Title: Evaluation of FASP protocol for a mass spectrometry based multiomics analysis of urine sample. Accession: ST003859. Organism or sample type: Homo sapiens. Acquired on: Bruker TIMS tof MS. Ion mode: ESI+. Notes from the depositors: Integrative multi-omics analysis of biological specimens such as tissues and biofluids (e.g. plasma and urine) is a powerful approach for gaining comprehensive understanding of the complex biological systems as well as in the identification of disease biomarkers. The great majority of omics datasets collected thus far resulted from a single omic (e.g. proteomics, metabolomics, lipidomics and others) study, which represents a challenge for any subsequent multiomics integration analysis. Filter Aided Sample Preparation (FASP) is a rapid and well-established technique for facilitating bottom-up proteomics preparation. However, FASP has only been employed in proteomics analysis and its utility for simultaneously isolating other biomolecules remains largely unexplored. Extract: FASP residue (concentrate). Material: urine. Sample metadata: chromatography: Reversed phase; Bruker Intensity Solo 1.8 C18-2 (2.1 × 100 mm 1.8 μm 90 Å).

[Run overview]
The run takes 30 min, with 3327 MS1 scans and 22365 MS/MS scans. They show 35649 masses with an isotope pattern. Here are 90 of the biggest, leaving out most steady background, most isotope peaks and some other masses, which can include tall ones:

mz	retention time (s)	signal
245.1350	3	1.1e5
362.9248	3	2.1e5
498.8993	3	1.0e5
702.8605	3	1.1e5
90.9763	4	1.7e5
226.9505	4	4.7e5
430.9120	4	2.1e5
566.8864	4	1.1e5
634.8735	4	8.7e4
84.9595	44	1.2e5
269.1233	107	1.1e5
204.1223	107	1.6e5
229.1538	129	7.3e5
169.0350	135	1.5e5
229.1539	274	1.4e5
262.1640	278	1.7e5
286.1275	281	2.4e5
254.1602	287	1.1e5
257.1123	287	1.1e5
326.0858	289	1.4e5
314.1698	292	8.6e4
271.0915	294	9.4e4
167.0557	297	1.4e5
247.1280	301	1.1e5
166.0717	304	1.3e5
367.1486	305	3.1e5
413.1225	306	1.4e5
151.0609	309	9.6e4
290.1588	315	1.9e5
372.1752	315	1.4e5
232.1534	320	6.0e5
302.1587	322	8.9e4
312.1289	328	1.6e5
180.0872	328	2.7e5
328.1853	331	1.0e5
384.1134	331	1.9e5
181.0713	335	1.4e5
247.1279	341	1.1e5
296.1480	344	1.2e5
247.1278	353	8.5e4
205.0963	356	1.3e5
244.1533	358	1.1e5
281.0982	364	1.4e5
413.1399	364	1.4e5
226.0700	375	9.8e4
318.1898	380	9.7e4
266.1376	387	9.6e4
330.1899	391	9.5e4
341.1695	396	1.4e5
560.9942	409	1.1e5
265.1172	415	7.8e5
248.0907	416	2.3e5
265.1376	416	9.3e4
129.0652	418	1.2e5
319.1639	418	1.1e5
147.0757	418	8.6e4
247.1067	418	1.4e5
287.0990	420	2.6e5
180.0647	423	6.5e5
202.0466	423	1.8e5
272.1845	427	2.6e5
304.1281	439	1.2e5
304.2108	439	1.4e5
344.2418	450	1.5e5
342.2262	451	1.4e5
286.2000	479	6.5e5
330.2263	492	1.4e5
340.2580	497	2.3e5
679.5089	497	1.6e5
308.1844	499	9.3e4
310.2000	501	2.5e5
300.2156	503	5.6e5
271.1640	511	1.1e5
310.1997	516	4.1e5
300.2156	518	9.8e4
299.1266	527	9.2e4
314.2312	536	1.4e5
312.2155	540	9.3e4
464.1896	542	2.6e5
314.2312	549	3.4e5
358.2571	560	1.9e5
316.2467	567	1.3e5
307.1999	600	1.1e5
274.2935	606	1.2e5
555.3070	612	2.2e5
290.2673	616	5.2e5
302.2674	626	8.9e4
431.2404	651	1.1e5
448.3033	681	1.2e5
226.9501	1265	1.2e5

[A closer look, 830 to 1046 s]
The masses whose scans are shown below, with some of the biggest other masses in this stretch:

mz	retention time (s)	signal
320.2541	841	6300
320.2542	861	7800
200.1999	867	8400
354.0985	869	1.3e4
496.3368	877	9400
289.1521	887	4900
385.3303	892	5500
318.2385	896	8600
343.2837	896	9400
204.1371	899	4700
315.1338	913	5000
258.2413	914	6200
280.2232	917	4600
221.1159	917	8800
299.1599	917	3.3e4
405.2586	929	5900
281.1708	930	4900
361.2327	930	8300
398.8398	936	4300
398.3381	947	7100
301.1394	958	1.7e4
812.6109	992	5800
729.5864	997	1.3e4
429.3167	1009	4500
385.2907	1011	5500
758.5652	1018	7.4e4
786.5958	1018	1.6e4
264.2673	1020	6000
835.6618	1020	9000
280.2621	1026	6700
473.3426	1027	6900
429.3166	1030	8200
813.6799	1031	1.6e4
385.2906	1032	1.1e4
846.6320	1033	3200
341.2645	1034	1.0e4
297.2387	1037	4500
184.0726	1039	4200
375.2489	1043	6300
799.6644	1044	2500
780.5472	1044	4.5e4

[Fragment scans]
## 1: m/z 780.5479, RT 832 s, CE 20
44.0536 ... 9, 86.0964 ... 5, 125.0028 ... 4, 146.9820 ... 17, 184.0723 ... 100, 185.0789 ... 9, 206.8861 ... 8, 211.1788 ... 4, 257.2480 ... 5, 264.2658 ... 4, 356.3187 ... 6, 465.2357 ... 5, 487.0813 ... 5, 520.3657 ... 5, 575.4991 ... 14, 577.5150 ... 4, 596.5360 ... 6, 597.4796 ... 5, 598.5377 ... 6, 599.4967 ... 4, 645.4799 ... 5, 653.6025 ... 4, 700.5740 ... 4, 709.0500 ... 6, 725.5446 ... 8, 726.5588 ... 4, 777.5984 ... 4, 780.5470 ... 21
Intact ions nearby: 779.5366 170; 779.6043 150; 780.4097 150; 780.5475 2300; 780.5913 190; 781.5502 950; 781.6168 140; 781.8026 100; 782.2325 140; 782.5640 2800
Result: Composition C42H80NNaO8P+; not identified further. Class: Glycerophospholipids. This ion alone may not settle the call.
Peak formulas, by exact mass: 86.0964 C5H12N+; 146.9820 C2H5NaO4P+; 465.2357 C23H39NaO6P+; 598.5377 C36H72NO5+ (C6H8NaO3P lost); 599.4967 C37H68NaO4+ (C5H12NO4P lost); 645.4799 C34H71NaO7P+ (C8H9NO lost); 780.5470 C42H80NNaO8P+ precursor

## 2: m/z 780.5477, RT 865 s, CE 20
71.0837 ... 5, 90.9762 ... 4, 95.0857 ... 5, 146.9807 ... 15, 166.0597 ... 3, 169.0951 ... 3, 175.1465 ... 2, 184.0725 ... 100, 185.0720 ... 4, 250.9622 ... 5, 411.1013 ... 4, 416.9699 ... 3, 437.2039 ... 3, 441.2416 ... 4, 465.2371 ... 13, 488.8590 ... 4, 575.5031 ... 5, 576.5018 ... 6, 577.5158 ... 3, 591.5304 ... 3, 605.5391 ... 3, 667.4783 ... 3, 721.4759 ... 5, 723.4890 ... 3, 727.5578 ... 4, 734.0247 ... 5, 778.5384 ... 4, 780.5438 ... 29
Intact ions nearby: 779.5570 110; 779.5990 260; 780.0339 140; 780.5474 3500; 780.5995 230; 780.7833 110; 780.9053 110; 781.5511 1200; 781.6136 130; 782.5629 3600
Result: Likely the lipid PC 36:5 (C44H78NO8P, [M+H]+).
Peak formulas, by exact mass: 95.0857 C7H11+; 184.0725 C5H15NO4P+; 465.2371 C25H38O6P+; 575.5031 C37H67O4+; 721.4759 C41H70O8P+ (C3H9N lost); 780.5438 C44H79NO8P+ precursor

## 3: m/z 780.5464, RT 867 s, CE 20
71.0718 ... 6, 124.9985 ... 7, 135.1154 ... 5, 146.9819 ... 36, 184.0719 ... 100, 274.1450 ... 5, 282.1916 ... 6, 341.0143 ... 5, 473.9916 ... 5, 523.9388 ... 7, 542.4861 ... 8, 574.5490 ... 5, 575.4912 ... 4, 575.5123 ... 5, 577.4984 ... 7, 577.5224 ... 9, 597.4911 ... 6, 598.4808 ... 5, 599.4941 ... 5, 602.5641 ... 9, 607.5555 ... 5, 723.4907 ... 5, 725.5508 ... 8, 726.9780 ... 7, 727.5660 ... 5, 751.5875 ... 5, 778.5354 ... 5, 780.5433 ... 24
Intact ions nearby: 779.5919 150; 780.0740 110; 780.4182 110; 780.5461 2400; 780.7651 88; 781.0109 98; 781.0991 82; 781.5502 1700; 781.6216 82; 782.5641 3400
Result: Composition C42H80NNaO8P+; not identified further. Class: Glycerophospholipids. This scan alone may not settle the call.
Peak formulas, by exact mass: 135.1154 C10H15+; 146.9819 C2H5NaO4P+; 574.5490 C36H73NNaO2+; 723.4907 C39H73NaO8P+ (C3H7N lost); 780.5433 C42H80NNaO8P+ precursor

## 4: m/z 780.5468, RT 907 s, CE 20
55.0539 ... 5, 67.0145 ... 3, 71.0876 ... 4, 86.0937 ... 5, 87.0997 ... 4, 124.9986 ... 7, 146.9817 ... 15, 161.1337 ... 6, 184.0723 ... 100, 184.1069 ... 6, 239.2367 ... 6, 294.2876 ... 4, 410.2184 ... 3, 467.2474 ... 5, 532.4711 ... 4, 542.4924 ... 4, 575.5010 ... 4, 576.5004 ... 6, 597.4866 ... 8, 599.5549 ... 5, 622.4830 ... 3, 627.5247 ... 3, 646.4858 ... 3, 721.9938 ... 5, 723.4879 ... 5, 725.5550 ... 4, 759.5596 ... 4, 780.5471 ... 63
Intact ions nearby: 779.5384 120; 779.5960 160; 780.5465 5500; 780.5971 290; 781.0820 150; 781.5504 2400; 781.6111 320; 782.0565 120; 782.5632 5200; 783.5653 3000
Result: Composition C42H80NNaO8P+; not identified further. Class: Glycerophospholipids. This scan alone may not settle the call.
Peak formulas, by exact mass: 55.0539 C4H7+; 146.9817 C2H5NaO4P+; 239.2367 C16H31O+; 532.4711 C34H62NO3+; 597.4866 C39H65O4+; 723.4879 C39H73NaO8P+ (C3H7N lost); 780.5471 C42H80NNaO8P+ precursor

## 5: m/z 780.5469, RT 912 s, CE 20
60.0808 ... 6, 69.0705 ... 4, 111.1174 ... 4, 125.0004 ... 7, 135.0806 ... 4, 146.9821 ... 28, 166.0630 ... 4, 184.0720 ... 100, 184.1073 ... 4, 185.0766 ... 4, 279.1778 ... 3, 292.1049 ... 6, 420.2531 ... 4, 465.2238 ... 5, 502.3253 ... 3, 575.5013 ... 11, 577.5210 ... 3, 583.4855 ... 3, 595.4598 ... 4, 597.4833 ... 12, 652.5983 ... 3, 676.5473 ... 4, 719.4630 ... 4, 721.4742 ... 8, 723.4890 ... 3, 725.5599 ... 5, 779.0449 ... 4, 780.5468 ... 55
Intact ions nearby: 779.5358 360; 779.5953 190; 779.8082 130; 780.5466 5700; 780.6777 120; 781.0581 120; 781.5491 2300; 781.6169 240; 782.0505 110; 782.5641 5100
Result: Ion formula probably C42H80NNaO8P+. Class: Glycerophospholipids.
Peak formulas, by exact mass: 60.0808 C3H10N+; 135.0806 C9H11O+; 146.9821 C2H5NaO4P+; 575.5013 C37H67O4+; 721.4742 C39H71NaO8P+ (C3H9N lost); 780.5468 C42H80NNaO8P+ precursor

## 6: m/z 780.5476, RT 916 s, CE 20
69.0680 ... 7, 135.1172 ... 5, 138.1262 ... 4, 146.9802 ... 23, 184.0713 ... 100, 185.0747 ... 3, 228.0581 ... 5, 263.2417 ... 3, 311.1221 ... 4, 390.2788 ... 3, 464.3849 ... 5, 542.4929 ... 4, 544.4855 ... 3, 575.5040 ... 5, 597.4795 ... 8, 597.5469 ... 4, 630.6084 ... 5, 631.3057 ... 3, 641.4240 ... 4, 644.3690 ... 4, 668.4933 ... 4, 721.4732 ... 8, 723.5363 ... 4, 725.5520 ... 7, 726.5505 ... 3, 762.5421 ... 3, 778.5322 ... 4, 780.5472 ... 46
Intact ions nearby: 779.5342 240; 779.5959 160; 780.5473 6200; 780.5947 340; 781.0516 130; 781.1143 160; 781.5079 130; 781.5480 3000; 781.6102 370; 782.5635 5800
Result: Composition C42H80NNaO8P+; not identified further. Class: Glycerophospholipids. This ion alone may not settle the call.
Peak formulas, by exact mass: 135.1172 C10H15+; 146.9802 C2H5NaO4P+; 721.4732 C39H71NaO8P+ (C3H9N lost); 780.5472 C42H80NNaO8P+ precursor

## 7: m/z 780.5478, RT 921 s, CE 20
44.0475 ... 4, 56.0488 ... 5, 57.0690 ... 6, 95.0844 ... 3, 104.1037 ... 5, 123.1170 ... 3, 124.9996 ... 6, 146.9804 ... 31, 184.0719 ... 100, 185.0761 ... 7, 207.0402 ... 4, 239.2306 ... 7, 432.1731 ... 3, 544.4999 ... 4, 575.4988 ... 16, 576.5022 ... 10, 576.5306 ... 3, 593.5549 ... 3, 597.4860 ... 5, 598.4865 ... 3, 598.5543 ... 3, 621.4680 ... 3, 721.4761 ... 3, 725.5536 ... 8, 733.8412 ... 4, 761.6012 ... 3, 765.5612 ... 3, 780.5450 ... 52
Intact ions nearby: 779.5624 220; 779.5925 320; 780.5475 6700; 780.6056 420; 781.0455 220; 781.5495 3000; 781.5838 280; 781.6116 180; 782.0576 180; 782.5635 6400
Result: Ion formula probably C42H80NNaO8P+. Class: Glycerophospholipids.
Peak formulas, by exact mass: 56.0488 C3H6N+; 57.0690 C4H9+; 146.9804 C2H5NaO4P+; 575.4988 C35H68NaO4+; 597.4860 C39H65O4+; 780.5450 C42H80NNaO8P+ precursor

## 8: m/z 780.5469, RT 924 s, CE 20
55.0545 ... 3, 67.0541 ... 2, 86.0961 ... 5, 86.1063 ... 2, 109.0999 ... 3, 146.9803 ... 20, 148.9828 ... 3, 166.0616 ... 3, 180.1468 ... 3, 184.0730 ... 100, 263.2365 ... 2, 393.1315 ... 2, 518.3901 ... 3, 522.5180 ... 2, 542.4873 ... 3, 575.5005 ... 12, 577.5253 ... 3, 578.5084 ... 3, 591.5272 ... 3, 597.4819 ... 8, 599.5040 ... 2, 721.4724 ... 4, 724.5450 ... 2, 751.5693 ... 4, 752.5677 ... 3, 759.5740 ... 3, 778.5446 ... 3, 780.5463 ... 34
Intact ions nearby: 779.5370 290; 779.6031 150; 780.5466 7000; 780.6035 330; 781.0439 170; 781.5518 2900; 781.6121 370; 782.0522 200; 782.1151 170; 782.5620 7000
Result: Ion formula probably C42H80NNaO8P+. Class: Glycerophospholipids.
Peak formulas, by exact mass: 86.0961 C5H12N+; 146.9803 C2H5NaO4P+; 780.5463 C42H80NNaO8P+ precursor

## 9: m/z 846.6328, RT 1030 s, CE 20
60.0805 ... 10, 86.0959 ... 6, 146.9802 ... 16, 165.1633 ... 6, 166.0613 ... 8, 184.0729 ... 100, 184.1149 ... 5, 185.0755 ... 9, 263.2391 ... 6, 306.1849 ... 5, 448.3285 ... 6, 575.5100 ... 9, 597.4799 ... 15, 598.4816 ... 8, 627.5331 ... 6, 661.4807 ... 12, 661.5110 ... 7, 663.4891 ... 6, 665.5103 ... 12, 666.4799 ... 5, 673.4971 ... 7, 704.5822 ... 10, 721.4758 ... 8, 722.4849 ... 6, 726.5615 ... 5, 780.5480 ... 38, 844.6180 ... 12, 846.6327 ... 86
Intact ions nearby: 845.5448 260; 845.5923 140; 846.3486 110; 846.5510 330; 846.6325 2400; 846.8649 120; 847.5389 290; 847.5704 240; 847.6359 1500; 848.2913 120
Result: Likely formula C50H88NO7P ([M+H]+, ion C50H89NO7P+).
Peak formulas, by exact mass: 60.0805 C3H10N+; 86.0959 C5H12N+; 165.1633 C12H21+; 166.0613 C5H13NO3P+; 184.0729 C5H15NO4P+; 306.1849 C21H24NO+; 598.4816 C38H64NO4+; 627.5331 C41H71O4+; 661.4807 C39H68NO5P+•; 846.6327 C50H89NO7P+ precursor

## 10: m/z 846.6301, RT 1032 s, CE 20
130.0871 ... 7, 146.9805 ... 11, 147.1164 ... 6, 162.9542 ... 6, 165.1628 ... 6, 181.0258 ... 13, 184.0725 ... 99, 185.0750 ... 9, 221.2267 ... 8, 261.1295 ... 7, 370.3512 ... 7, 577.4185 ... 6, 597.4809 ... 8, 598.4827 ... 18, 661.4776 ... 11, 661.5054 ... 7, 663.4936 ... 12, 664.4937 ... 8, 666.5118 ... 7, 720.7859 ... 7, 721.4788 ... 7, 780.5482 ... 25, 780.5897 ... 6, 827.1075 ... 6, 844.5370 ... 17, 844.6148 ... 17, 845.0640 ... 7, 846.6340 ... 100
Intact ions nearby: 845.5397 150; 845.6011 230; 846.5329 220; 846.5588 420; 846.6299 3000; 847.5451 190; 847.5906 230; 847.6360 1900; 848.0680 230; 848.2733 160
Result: A weak lead: PC O-42:7, C50H88NO7P, [M+H]+. This scan alone may not settle the call.
Peak formulas, by exact mass: 147.1164 C11H15+; 165.1628 C12H21+; 181.0258 C5H10O5P+; 184.0725 C5H15NO4P+; 577.4185 C31H62O7P+; 597.4809 C32H70O7P+; 598.4827 C38H64NO4+; 663.4936 C39H70NO5P+•; 780.5897 C45H83NO7P+ (C5H6 lost); 846.6340 C50H89NO7P+ precursor

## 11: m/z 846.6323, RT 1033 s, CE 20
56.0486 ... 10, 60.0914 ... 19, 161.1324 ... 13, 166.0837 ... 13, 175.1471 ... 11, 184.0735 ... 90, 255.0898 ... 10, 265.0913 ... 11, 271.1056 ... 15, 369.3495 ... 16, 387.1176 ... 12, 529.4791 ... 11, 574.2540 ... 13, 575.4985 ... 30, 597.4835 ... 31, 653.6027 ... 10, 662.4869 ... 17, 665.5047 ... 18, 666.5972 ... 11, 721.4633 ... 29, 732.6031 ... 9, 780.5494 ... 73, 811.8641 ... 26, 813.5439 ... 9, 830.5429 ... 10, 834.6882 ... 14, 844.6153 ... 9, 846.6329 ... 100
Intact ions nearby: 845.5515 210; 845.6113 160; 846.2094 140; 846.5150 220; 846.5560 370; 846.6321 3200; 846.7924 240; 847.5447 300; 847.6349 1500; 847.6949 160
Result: Ion formula probably C50H89NO7P+. This scan alone may not settle the call.

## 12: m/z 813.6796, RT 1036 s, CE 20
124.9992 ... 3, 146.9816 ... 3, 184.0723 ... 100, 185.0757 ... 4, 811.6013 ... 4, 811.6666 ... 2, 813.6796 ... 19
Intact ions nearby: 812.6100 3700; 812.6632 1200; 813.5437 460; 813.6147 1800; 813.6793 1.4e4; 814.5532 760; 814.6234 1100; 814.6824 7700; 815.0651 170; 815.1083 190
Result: [M+H]+ of SM 42:2;O2, C47H93N2O6P.
Peak formulas, by exact mass: 184.0723 C5H15NO4P+; 813.6796 C47H94N2O6P+ precursor

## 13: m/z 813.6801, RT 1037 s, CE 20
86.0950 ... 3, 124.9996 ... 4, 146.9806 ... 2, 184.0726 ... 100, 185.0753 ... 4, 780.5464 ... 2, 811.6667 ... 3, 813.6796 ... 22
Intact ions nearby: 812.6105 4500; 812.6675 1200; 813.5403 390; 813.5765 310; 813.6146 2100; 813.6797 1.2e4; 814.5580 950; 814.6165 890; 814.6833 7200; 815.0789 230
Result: [M+H]+ of SM 42:2;O2, C47H93N2O6P.
Peak formulas, by exact mass: 184.0726 C5H15NO4P+; 813.6796 C47H94N2O6P+ precursor

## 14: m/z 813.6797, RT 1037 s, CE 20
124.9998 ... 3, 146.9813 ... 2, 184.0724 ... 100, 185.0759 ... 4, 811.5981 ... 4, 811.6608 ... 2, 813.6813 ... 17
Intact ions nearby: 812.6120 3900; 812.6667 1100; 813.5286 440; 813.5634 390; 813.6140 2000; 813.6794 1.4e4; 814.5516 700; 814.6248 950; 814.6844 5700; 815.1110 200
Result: [M+H]+ of SM 42:2;O2, C47H93N2O6P.
Peak formulas, by exact mass: 184.0724 C5H15NO4P+; 813.6813 C47H94N2O6P+ precursor

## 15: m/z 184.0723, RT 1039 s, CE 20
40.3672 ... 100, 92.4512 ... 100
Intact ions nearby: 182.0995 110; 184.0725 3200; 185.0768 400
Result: Composition C5H15NO4P+; not identified further. Possibly formed in the source. Some main peaks are unassigned, so the spectrum may be mixed.

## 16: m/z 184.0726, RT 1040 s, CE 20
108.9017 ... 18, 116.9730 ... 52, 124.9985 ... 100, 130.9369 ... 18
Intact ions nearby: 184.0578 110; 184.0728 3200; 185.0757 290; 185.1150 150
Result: Composition C5H15NO4P+; not identified further. Possibly formed in the source.
Peak formulas, by exact mass: 124.9985 C2H6O4P+ (C3H9N lost)

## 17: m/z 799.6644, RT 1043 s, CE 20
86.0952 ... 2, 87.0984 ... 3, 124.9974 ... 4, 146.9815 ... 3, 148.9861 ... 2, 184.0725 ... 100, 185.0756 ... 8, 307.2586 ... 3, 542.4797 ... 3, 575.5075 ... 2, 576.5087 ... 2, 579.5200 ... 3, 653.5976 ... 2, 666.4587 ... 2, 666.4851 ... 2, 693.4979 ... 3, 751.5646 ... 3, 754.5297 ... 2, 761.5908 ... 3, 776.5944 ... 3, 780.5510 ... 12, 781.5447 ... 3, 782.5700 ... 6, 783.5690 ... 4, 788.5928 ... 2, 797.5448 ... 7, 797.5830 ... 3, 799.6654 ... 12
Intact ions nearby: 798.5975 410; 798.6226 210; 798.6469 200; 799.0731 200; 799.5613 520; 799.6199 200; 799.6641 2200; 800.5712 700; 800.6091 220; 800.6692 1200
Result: [M+H]+ of SM 41:2;O2, C46H91N2O6P.
Peak formulas, by exact mass: 184.0725 C5H15NO4P+; 799.6654 C46H92N2O6P+ precursor

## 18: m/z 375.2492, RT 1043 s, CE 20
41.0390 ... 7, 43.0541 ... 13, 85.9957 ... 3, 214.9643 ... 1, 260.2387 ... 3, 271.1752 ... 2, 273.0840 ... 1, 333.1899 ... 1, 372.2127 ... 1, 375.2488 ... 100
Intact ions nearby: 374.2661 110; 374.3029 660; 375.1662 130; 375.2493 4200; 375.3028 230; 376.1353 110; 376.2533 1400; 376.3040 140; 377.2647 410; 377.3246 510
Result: Small ions: 43.0541 C3H7+, 41.0390 C3H5+. No confident formula. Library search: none.

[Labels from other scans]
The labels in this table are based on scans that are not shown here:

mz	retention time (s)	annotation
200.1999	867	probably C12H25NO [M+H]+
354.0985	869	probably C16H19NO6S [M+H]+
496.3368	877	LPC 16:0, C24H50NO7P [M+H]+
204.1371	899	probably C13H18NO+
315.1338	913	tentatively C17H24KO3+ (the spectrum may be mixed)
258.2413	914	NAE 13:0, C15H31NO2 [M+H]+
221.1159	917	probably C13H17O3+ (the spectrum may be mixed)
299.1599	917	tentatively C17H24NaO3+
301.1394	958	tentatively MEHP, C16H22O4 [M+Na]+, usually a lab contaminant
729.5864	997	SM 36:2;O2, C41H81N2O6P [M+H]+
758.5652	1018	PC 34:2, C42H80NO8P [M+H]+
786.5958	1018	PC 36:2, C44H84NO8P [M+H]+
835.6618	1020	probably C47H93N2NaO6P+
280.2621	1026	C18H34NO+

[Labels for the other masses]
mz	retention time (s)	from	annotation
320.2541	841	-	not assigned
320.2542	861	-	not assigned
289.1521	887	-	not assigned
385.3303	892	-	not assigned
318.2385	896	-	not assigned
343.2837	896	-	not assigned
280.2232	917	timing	probably [M+Na]+ of the molecule that gives 258.2413 (NAE 13:0)
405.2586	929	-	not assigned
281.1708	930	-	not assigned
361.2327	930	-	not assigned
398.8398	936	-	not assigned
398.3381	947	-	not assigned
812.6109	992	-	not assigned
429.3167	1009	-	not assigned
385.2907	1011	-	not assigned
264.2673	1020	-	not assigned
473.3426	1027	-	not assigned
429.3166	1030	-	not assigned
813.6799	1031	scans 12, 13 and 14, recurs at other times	SM 42:2;O2, C47H93N2O6P [M+H]+ (perhaps background, or a peak's tail)
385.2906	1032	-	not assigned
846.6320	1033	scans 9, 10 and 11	tentatively PC O-42:7, C50H88NO7P [M+H]+
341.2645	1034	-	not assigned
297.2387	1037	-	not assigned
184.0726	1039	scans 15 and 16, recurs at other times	probably C5H15NO4P+ (the spectrum may be mixed) (perhaps background, or a peak's tail)
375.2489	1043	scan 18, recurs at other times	not assigned (perhaps background, or a peak's tail)
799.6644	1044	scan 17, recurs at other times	SM 41:2;O2, C46H91N2O6P [M+H]+ (perhaps background, or a peak's tail)
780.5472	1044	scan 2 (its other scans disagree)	likely PC 36:5, C44H78NO8P [M+H]+

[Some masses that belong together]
- At 914 s, 2 masses probably come from one molecule, NAE 13:0 (C15H31NO2): 258.2413 [M+H]+ and 280.2232 [M+Na]+.